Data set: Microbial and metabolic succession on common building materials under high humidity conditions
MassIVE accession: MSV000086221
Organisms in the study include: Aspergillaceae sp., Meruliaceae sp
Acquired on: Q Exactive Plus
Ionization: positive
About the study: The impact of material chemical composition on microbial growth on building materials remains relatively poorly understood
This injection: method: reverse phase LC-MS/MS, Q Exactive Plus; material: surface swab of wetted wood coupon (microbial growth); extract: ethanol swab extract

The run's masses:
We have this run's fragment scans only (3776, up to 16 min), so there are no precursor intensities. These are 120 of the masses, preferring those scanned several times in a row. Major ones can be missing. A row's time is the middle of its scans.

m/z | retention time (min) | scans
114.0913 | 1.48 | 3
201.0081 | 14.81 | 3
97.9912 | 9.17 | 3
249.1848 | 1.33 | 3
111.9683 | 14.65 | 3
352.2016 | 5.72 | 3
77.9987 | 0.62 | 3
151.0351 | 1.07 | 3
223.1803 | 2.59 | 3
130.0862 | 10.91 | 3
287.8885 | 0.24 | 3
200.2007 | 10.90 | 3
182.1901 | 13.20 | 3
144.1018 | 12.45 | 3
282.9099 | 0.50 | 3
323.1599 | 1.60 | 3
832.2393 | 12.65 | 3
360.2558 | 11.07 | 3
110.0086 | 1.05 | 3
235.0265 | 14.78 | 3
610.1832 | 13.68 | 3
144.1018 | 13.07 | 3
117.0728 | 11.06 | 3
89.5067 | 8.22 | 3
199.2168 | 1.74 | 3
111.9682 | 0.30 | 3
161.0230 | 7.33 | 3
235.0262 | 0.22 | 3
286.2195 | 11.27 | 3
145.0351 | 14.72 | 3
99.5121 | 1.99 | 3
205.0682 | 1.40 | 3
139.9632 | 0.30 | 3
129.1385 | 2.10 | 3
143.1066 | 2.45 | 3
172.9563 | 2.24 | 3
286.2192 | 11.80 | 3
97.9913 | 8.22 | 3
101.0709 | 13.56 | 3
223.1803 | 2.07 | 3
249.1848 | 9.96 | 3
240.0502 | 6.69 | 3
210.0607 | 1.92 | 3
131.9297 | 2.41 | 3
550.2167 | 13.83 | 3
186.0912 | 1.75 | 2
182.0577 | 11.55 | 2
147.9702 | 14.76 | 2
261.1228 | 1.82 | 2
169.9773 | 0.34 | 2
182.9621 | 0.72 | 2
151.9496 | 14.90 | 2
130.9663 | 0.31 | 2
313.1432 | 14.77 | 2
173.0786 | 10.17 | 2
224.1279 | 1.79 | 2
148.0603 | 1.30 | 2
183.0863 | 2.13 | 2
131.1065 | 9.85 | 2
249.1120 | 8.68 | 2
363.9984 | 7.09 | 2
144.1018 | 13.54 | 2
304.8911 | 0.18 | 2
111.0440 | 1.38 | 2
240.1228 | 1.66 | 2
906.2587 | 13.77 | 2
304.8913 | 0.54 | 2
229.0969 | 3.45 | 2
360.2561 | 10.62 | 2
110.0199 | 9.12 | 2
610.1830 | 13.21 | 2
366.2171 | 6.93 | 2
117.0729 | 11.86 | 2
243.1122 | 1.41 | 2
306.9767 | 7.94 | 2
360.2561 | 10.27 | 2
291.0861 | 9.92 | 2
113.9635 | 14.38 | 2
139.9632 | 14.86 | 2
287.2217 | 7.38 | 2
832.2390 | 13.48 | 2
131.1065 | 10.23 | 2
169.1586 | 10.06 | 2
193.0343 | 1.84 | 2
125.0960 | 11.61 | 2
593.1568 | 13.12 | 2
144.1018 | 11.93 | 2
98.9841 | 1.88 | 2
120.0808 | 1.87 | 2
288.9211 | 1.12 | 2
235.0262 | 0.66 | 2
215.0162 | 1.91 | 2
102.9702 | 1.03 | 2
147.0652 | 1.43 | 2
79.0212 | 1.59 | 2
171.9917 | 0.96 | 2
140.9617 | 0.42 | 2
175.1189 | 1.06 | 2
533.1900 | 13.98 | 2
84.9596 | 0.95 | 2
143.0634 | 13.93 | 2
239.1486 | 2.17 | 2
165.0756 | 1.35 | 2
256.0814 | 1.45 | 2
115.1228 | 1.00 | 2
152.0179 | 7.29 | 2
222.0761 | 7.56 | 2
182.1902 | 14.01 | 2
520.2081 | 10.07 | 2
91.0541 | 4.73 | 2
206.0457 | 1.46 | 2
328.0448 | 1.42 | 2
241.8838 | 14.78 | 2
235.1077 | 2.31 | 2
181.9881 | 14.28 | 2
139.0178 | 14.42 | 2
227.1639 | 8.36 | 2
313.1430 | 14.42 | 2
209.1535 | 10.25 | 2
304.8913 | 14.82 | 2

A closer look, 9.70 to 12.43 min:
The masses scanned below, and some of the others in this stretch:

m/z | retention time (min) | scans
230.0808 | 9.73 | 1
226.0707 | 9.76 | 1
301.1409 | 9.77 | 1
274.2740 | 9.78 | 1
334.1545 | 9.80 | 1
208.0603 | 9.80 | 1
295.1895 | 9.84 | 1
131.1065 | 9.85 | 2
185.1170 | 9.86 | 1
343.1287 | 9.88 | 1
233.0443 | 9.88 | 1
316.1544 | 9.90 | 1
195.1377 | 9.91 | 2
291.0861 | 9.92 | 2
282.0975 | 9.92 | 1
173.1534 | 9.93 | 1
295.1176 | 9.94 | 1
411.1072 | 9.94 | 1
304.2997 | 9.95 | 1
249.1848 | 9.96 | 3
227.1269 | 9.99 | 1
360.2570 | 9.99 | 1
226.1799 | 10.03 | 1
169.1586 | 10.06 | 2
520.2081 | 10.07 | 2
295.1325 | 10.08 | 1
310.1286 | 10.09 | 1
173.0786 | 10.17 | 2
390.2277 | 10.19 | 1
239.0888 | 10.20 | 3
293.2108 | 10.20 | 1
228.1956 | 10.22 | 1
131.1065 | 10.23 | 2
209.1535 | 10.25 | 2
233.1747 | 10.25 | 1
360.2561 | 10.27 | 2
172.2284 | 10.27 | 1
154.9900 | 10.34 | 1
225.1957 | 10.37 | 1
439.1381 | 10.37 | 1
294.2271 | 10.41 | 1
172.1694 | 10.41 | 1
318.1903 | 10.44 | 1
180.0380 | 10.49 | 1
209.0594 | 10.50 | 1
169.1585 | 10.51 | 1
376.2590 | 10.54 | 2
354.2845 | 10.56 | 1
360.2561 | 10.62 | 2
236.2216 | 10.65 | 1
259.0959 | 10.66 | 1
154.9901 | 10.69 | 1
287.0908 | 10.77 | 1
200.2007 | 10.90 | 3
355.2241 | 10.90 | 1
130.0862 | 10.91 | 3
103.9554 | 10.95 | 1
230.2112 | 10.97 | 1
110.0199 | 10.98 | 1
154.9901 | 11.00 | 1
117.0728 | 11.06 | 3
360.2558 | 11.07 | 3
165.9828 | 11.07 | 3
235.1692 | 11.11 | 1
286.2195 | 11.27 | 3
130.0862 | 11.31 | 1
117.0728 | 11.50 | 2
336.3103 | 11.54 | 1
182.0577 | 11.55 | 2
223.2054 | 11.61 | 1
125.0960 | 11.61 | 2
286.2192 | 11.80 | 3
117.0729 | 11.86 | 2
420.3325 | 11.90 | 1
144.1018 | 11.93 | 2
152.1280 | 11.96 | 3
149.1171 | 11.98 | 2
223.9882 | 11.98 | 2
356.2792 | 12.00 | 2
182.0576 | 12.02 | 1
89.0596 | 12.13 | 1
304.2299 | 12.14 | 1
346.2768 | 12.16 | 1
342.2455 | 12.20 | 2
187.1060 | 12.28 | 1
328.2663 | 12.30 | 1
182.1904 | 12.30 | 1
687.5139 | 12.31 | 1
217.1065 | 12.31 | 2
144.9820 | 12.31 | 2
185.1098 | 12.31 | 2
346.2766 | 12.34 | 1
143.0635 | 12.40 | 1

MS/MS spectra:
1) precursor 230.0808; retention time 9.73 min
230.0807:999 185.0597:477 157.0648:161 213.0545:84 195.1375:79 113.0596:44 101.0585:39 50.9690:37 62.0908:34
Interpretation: The ion is C13H12NO3+.
Assigned peaks:
157.0648: C11H9O+ (C2H3NO2 lost)
185.0597: C12H9O2+ (CH3NO lost)
213.0545: C13H9O3+ (NH3 lost)
230.0807: C13H12NO3+ (precursor)

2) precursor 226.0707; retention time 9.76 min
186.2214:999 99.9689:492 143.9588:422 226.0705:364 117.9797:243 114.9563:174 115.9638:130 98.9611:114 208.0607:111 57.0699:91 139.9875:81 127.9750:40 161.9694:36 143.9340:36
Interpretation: Mass differences fit H2O to 208.0607. By mass alone: 57.0699 C4H9+.

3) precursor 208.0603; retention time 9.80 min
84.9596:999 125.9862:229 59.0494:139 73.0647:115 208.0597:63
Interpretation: By mass alone: 59.0494 C3H7O+.

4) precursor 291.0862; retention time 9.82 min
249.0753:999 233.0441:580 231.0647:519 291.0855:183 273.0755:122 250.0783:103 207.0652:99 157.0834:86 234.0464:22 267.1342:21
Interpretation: Putatively Fonsecin (C15H14O6, [M+H]+): c12cc3cc(O)cc(OC)c3c(O)c1C(=O)CC(C)(O)O2.
Assigned peaks:
207.0652: C11H11O4+ (C4H4O2 lost)
231.0647: C13H11O4+ (C2H4O2 lost)
233.0441: C12H9O5+ (C3H6O lost)
249.0753: C13H13O5+ (C2H2O lost)
273.0755: C15H13O5+ (H2O lost)
291.0855: C15H15O6+ (precursor)

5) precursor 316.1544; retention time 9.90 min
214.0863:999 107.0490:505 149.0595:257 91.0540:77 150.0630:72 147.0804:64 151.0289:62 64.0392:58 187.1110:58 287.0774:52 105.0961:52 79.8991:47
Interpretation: Ion formula probably C18H22NO4+.
Assigned peaks:
64.0392: CH6NO2+
91.0540: C7H7+
107.0490: C7H7O+
147.0804: C10H11O+
149.0595: C9H9O2+
187.1110: C13H15O+
214.0863: C13H12NO2+

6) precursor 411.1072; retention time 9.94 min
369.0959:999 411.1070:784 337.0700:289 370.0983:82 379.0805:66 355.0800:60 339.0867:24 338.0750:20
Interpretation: Ion C22H19O8+, likely [M+H]+ of C22H18O8; structure open.
Assigned peaks:
337.0700: C19H13O6+ (C3H6O2 lost)
355.0800: C19H15O7+ (C3H4O lost)
369.0959: C20H17O7+ (C2H2O lost)
379.0805: C21H15O7+ (CH4O lost)
411.1070: C22H19O8+ (precursor)
Candidates for C22H18O8 [M+H]+, with the chance of each:
Orlandin, COc1cc(=O)oc2c(-c3c(O)cc(C)c4c(OC)cc(=O)oc34)c(O)cc(C)c12: 0.17
COc1cc(C)c2c(O)cc(=O)oc2c1-c1c(OC)cc(C)c2c(O)cc(=O)oc12: 0.09
COc1cc(C)c2c(OC)cc(=O)oc2c1-c1c(O)cc(C)c2c(O)cc(=O)oc12 (in silico): 0.04
none of these: 0.70

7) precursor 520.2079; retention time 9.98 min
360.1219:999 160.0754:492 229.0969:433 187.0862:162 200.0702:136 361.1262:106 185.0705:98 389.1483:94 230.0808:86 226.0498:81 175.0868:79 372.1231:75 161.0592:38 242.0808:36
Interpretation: Formula candidates: C28H30N3O7+, score 0.10.

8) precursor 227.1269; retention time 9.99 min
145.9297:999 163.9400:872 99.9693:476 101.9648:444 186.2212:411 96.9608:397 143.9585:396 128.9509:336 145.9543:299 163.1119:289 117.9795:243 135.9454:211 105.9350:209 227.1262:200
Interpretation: Reads as inorganic or metal-containing ion.

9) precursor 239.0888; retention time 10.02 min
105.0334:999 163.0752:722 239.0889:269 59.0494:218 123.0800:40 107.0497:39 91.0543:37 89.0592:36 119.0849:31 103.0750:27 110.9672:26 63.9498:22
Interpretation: The ion is C10H16NaO5+. This ion alone may not settle the call.
Assigned peaks:
59.0494: C3H7O+
105.0334: C7H5O+
123.0800: C8H11O+
163.0752: C10H11O2+
239.0889: C10H16NaO5+ (precursor)

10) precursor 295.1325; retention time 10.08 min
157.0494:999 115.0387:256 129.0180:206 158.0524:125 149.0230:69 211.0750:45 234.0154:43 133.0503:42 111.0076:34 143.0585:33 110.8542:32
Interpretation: Ion formula probably C19H19O3+. This ion alone may not settle the call. Some main peaks are unassigned, so the spectrum may be mixed.

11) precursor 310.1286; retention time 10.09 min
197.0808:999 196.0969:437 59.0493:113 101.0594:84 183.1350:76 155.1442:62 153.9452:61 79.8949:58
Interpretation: Formula candidates: C15H20NO6+, score 0.79. If C15H20NO6+: peaks explained: 197.0808 C10H13O4+, 196.0969 C10H14NO3+, 101.0594 C5H9O2+, 59.0493 C3H7O+.

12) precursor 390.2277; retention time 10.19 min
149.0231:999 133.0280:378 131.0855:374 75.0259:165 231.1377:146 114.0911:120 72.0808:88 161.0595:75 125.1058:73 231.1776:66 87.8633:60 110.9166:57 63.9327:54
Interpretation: The ion is C22H32NO5+.
Assigned peaks:
72.0808: C4H10N+
114.0911: C6H12NO+
131.0855: C10H11+
133.0280: C8H5O2+
149.0231: C8H5O3+
161.0595: C10H9O2+
231.1377: C15H19O2+

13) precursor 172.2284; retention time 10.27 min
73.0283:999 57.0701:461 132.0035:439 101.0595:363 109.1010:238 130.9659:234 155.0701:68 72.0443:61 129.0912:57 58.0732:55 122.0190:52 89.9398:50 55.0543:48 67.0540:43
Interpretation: Unknown.

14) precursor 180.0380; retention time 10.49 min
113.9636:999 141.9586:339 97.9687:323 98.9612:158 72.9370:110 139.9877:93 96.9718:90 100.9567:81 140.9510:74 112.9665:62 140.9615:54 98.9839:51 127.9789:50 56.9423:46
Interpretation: Reads as inorganic or metal-containing ion.

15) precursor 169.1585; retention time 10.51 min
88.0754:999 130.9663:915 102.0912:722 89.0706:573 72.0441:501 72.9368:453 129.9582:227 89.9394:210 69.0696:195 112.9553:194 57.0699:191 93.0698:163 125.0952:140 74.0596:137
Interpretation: Ion formula probably C11H21O+. Some main peaks are unassigned, so the spectrum may be mixed.

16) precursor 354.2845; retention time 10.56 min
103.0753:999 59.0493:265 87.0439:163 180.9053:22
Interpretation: Ion C17H40NO6+, likely [M+NH4]+ of C17H36O6; structure open.
Assigned peaks:
59.0493: C3H7O+
87.0439: C4H7O2+
103.0753: C5H11O2+
Candidates for C17H36O6 [M+NH4]+, with the chance of each:
CCCCOCCOCCOCOCCOCCOCCCC: 0.42
none of these: 0.58

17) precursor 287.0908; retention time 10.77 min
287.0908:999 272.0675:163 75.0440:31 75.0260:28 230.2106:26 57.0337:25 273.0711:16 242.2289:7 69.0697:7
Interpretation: Ion C16H15O5+, likely [M+H]+ of C16H14O5; structure open.
Assigned peaks:
57.0337: C3H5O+
69.0697: C5H9+
75.0440: C3H7O2+
272.0675: C15H12O5+•
287.0908: C16H15O5+ (precursor)

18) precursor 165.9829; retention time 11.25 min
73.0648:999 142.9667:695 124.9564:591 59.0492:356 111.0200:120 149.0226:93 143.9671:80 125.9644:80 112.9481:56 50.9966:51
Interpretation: No confident match or formula.

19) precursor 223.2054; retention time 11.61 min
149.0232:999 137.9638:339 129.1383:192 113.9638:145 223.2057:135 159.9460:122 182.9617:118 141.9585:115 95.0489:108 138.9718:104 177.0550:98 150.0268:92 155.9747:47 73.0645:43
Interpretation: Ion C15H27O+, likely [M+H]+ of C15H26O; structure open. Some main peaks are unassigned, so the spectrum may be mixed.

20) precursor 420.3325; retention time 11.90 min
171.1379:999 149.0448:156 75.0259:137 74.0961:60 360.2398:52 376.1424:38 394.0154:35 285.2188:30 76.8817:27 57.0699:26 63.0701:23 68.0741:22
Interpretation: Ion C22H46NO6+, likely [M+NH4]+ of C22H42O6; structure open.
Assigned peaks:
149.0448: C5H9O5+
171.1379: C10H19O2+
Candidates for C22H42O6 [M+NH4]+, with the chance of each:
Triethylene glycol bis(2-ethylhexanoate), CCCCC(CC)C(=O)OCCOCCOCCOC(=O)C(CC)CCCC: 0.22
2-[2-(2-octanoyloxyethoxy)ethoxy]ethyl octanoate, CCCCCCCC(=O)OCCOCCOCCOC(=O)CCCCCCC: 0.04
none of these: 0.74

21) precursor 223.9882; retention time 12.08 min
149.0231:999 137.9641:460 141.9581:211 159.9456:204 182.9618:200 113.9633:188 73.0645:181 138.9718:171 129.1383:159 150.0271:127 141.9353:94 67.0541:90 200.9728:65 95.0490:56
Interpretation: Reads as inorganic or metal-containing ion.

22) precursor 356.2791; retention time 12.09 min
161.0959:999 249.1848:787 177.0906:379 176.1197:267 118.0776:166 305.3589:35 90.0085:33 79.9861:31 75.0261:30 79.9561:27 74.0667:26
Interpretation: [M+NH4]+ of C20H34O4; best candidate, uncertain: 1,4-bis(2-tert-butylperoxypropan-2-yl)benzene, CC(C)(C)OOC(C)(C)c1ccc(C(C)(C)OOC(C)(C)C)cc1.
Assigned peaks:
118.0776: C9H10+•
161.0959: C11H13O+
176.1197: C12H16O+•
177.0906: C11H13O2+
Candidates for C20H34O4 [M+NH4]+, with the chance of each:
1,4-bis(2-tert-butylperoxypropan-2-yl)benzene, CC(C)(C)OOC(C)(C)c1ccc(C(C)(C)OOC(C)(C)C)cc1: 0.56
none of these: 0.44

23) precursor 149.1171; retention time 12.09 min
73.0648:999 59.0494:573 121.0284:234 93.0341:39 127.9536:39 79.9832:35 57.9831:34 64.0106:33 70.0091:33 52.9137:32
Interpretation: Ion C7H17O3+, likely [M+H]+ of C7H16O3; structure open. A better scan would help confirm this.
Assigned peaks:
59.0494: C3H7O+ (C4H10O2 lost)
73.0648: C4H9O+ (C3H8O2 lost)

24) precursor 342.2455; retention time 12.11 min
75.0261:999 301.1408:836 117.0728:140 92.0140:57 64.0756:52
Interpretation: Ion formula probably C19H36NO2S+. A better scan would help confirm this.
Assigned peaks:
75.0261: C3H7S+
117.0728: C6H13S+

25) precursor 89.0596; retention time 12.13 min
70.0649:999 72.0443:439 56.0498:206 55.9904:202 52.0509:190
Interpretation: Not annotated.

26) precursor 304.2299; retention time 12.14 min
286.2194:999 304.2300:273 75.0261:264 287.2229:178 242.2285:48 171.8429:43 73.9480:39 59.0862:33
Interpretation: Formula candidates: C16H34NO2S+, score 0.40. Mass differences fit H2O to 286.2194.

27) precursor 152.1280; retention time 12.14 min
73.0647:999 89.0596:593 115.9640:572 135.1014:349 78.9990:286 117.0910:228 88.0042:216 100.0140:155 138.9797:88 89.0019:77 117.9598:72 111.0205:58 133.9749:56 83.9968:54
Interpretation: [M+NH4]+ of C6H14O3; best candidate, uncertain: 2-(2-Ethoxyethoxy)ethanol, CCOCCOCCO. Likely class: Organooxygen compounds.
Assigned peaks:
73.0647: C4H9O+
89.0596: C4H9O2+
117.0910: C6H13O2+ (H2O + NH3 lost)
135.1014: C6H15O3+ (NH3 lost)
Candidates for C6H14O3 [M+NH4]+, with the chance of each:
2-(2-Ethoxyethoxy)ethanol, CCOCCOCCO: 0.67
none of these: 0.33

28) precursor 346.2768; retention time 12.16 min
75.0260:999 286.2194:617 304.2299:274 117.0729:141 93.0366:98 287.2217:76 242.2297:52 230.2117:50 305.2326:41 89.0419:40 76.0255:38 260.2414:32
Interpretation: Formula candidates: C19H40NO2S+, score 0.16. Mass differences fit C3H6 to 304.2299.

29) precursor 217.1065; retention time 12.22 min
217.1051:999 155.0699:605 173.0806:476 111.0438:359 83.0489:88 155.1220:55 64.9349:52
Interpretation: Formula candidates: C10H17O5+, score 0.83. If right, neutral C10H16O5, [M+H]+. If C10H17O5+: assigned ions: 173.0806 C8H13O4+, 155.0699 C8H11O3+, 111.0438 C6H7O2+, 83.0489 C5H7O+.

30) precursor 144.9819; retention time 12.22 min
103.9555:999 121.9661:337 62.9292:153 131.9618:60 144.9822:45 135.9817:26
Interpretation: Reads as inorganic or metal-containing ion.

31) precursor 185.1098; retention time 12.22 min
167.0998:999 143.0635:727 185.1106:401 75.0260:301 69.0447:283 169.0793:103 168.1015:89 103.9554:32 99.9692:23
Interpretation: Mass differences fit H2O to 167.0998, C3H6 to 143.0635. By mass alone: 69.0447 C3H5N2+.

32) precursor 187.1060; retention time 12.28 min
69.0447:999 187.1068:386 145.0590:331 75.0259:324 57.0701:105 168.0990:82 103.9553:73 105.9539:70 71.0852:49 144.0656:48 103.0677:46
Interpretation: Mass differences fit C3H6 to 145.0590. By mass alone: 69.0447 C3H5N2+, 57.0701 C4H9+.

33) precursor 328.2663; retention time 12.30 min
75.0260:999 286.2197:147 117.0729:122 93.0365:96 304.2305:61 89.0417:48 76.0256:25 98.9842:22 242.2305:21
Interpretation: Formula candidates: C19H38NOS+, score 0.51. If right, neutral C19H37NOS, [M+H]+. If C19H38NOS+: peaks explained: 286.2197 C16H32NOS+, 117.0729 C6H13S+, 93.0365 C3H9OS+, 89.0417 C4H9S+, 75.0260 C3H7S+. Mass differences fit C3H6 to 286.2197.

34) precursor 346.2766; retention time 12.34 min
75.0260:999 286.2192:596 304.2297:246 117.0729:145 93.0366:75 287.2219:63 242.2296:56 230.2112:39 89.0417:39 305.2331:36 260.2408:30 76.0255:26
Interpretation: Formula candidates: C19H40NO2S+, score 0.42. Mass differences fit C3H6 to 304.2297.

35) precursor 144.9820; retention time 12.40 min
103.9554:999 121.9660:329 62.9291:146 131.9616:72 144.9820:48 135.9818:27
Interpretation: Reads as inorganic or metal-containing ion.

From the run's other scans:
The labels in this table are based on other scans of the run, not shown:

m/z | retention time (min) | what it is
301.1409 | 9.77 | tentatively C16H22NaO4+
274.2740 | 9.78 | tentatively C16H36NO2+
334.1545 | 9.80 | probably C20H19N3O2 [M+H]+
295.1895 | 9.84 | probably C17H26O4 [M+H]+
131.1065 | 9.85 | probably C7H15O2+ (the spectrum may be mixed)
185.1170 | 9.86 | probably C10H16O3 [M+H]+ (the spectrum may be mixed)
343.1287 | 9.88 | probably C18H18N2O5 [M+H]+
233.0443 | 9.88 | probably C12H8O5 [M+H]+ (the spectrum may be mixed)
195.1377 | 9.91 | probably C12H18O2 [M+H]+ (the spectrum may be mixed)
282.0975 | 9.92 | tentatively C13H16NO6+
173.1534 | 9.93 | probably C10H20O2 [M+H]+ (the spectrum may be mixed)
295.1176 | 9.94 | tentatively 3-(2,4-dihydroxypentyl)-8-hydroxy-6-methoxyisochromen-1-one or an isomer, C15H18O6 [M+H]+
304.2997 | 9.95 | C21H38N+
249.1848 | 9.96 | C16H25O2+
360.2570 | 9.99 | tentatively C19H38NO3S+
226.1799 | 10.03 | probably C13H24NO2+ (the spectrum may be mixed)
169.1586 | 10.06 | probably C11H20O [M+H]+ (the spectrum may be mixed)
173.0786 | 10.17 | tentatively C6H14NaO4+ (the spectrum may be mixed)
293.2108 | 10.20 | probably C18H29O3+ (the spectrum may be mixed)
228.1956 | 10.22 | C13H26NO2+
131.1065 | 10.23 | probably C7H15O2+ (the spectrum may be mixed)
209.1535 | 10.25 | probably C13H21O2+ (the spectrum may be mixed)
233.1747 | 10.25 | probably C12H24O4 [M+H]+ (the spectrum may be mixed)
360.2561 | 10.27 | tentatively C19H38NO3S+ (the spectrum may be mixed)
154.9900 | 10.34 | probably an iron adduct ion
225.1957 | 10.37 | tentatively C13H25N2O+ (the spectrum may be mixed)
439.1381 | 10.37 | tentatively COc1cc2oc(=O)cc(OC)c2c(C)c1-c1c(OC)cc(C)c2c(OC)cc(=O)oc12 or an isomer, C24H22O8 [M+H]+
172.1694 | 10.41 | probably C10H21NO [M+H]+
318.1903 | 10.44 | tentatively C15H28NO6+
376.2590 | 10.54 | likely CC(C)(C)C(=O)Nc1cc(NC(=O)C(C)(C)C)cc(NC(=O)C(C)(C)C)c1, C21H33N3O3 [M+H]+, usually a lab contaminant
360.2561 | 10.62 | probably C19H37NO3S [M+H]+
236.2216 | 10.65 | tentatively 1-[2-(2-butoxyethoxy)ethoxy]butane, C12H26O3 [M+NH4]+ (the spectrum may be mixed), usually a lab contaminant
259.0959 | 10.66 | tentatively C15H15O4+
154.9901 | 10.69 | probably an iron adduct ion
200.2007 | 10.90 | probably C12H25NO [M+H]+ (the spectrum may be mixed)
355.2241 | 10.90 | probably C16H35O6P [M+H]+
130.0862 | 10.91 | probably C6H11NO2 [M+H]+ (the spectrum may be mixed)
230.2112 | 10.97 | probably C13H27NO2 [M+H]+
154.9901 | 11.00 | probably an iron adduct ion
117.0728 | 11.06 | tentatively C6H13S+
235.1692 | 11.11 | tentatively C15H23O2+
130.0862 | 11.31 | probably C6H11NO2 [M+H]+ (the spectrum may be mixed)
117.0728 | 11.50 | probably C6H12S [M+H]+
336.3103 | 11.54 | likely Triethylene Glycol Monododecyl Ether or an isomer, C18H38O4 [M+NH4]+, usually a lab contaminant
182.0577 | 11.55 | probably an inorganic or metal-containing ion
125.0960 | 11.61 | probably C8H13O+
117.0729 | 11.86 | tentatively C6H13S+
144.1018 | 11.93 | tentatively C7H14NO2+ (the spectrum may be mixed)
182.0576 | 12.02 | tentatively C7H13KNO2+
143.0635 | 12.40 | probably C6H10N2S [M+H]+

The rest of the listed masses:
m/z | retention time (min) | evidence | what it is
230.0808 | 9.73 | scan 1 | C13H12NO3+
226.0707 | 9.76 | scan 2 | unassigned
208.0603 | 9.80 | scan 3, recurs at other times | unassigned (perhaps background, or a peak's tail)
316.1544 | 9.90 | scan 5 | tentatively C18H22NO4+
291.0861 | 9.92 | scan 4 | putatively Fonsecin, C15H14O6 [M+H]+
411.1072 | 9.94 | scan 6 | probably C22H18O8 [M+H]+
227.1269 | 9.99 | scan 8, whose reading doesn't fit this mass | unassigned
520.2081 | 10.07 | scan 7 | unassigned
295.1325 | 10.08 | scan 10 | tentatively C19H19O3+ (the spectrum may be mixed)
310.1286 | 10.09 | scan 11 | unassigned
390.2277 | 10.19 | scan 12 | C22H32NO5+
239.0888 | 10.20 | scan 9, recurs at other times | probably C10H16NaO5+ (perhaps background, or a peak's tail)
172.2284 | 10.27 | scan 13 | unassigned
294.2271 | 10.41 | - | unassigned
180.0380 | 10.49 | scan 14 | probably an inorganic or metal-containing ion
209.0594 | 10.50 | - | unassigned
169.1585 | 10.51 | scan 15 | tentatively C11H21O+ (the spectrum may be mixed)
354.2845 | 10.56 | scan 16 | probably C17H36O6 [M+NH4]+
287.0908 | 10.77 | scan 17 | probably C16H14O5 [M+H]+
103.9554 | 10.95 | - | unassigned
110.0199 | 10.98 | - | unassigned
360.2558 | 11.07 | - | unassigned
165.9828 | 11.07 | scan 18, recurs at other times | unassigned (perhaps background, or a peak's tail)
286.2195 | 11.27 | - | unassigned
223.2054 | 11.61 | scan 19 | probably C15H26O [M+H]+ (the spectrum may be mixed)
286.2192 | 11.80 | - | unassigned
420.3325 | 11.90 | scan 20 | probably C22H42O6 [M+NH4]+
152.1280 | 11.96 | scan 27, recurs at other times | tentatively 2-(2-Ethoxyethoxy)ethanol, C6H14O3 [M+NH4]+, usually a lab contaminant (perhaps background, or a peak's tail)
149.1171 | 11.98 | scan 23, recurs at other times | probably C7H16O3 [M+H]+ (perhaps background, or a peak's tail)
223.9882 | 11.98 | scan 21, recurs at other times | probably an inorganic or metal-containing ion (perhaps background, or a peak's tail)
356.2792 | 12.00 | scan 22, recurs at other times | tentatively 1,4-bis(2-tert-butylperoxypropan-2-yl)benzene, C20H34O4 [M+NH4]+, usually a lab contaminant (perhaps background, or a peak's tail)
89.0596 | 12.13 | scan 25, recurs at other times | unassigned (perhaps background, or a peak's tail)
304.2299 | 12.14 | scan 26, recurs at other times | unassigned (perhaps background, or a peak's tail)
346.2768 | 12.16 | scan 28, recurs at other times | unassigned (perhaps background, or a peak's tail)
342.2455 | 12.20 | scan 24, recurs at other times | tentatively C19H36NO2S+ (perhaps background, or a peak's tail)
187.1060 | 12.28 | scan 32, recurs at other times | unassigned (perhaps background, or a peak's tail)
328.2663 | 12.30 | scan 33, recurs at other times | unassigned (perhaps background, or a peak's tail)
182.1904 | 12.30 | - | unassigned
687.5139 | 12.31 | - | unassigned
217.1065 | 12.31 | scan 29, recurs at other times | unassigned (perhaps background, or a peak's tail)
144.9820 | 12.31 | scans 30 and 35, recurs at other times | probably an inorganic or metal-containing ion (perhaps background, or a peak's tail)
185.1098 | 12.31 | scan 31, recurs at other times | unassigned (perhaps background, or a peak's tail)
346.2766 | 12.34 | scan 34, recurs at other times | unassigned (perhaps background, or a peak's tail)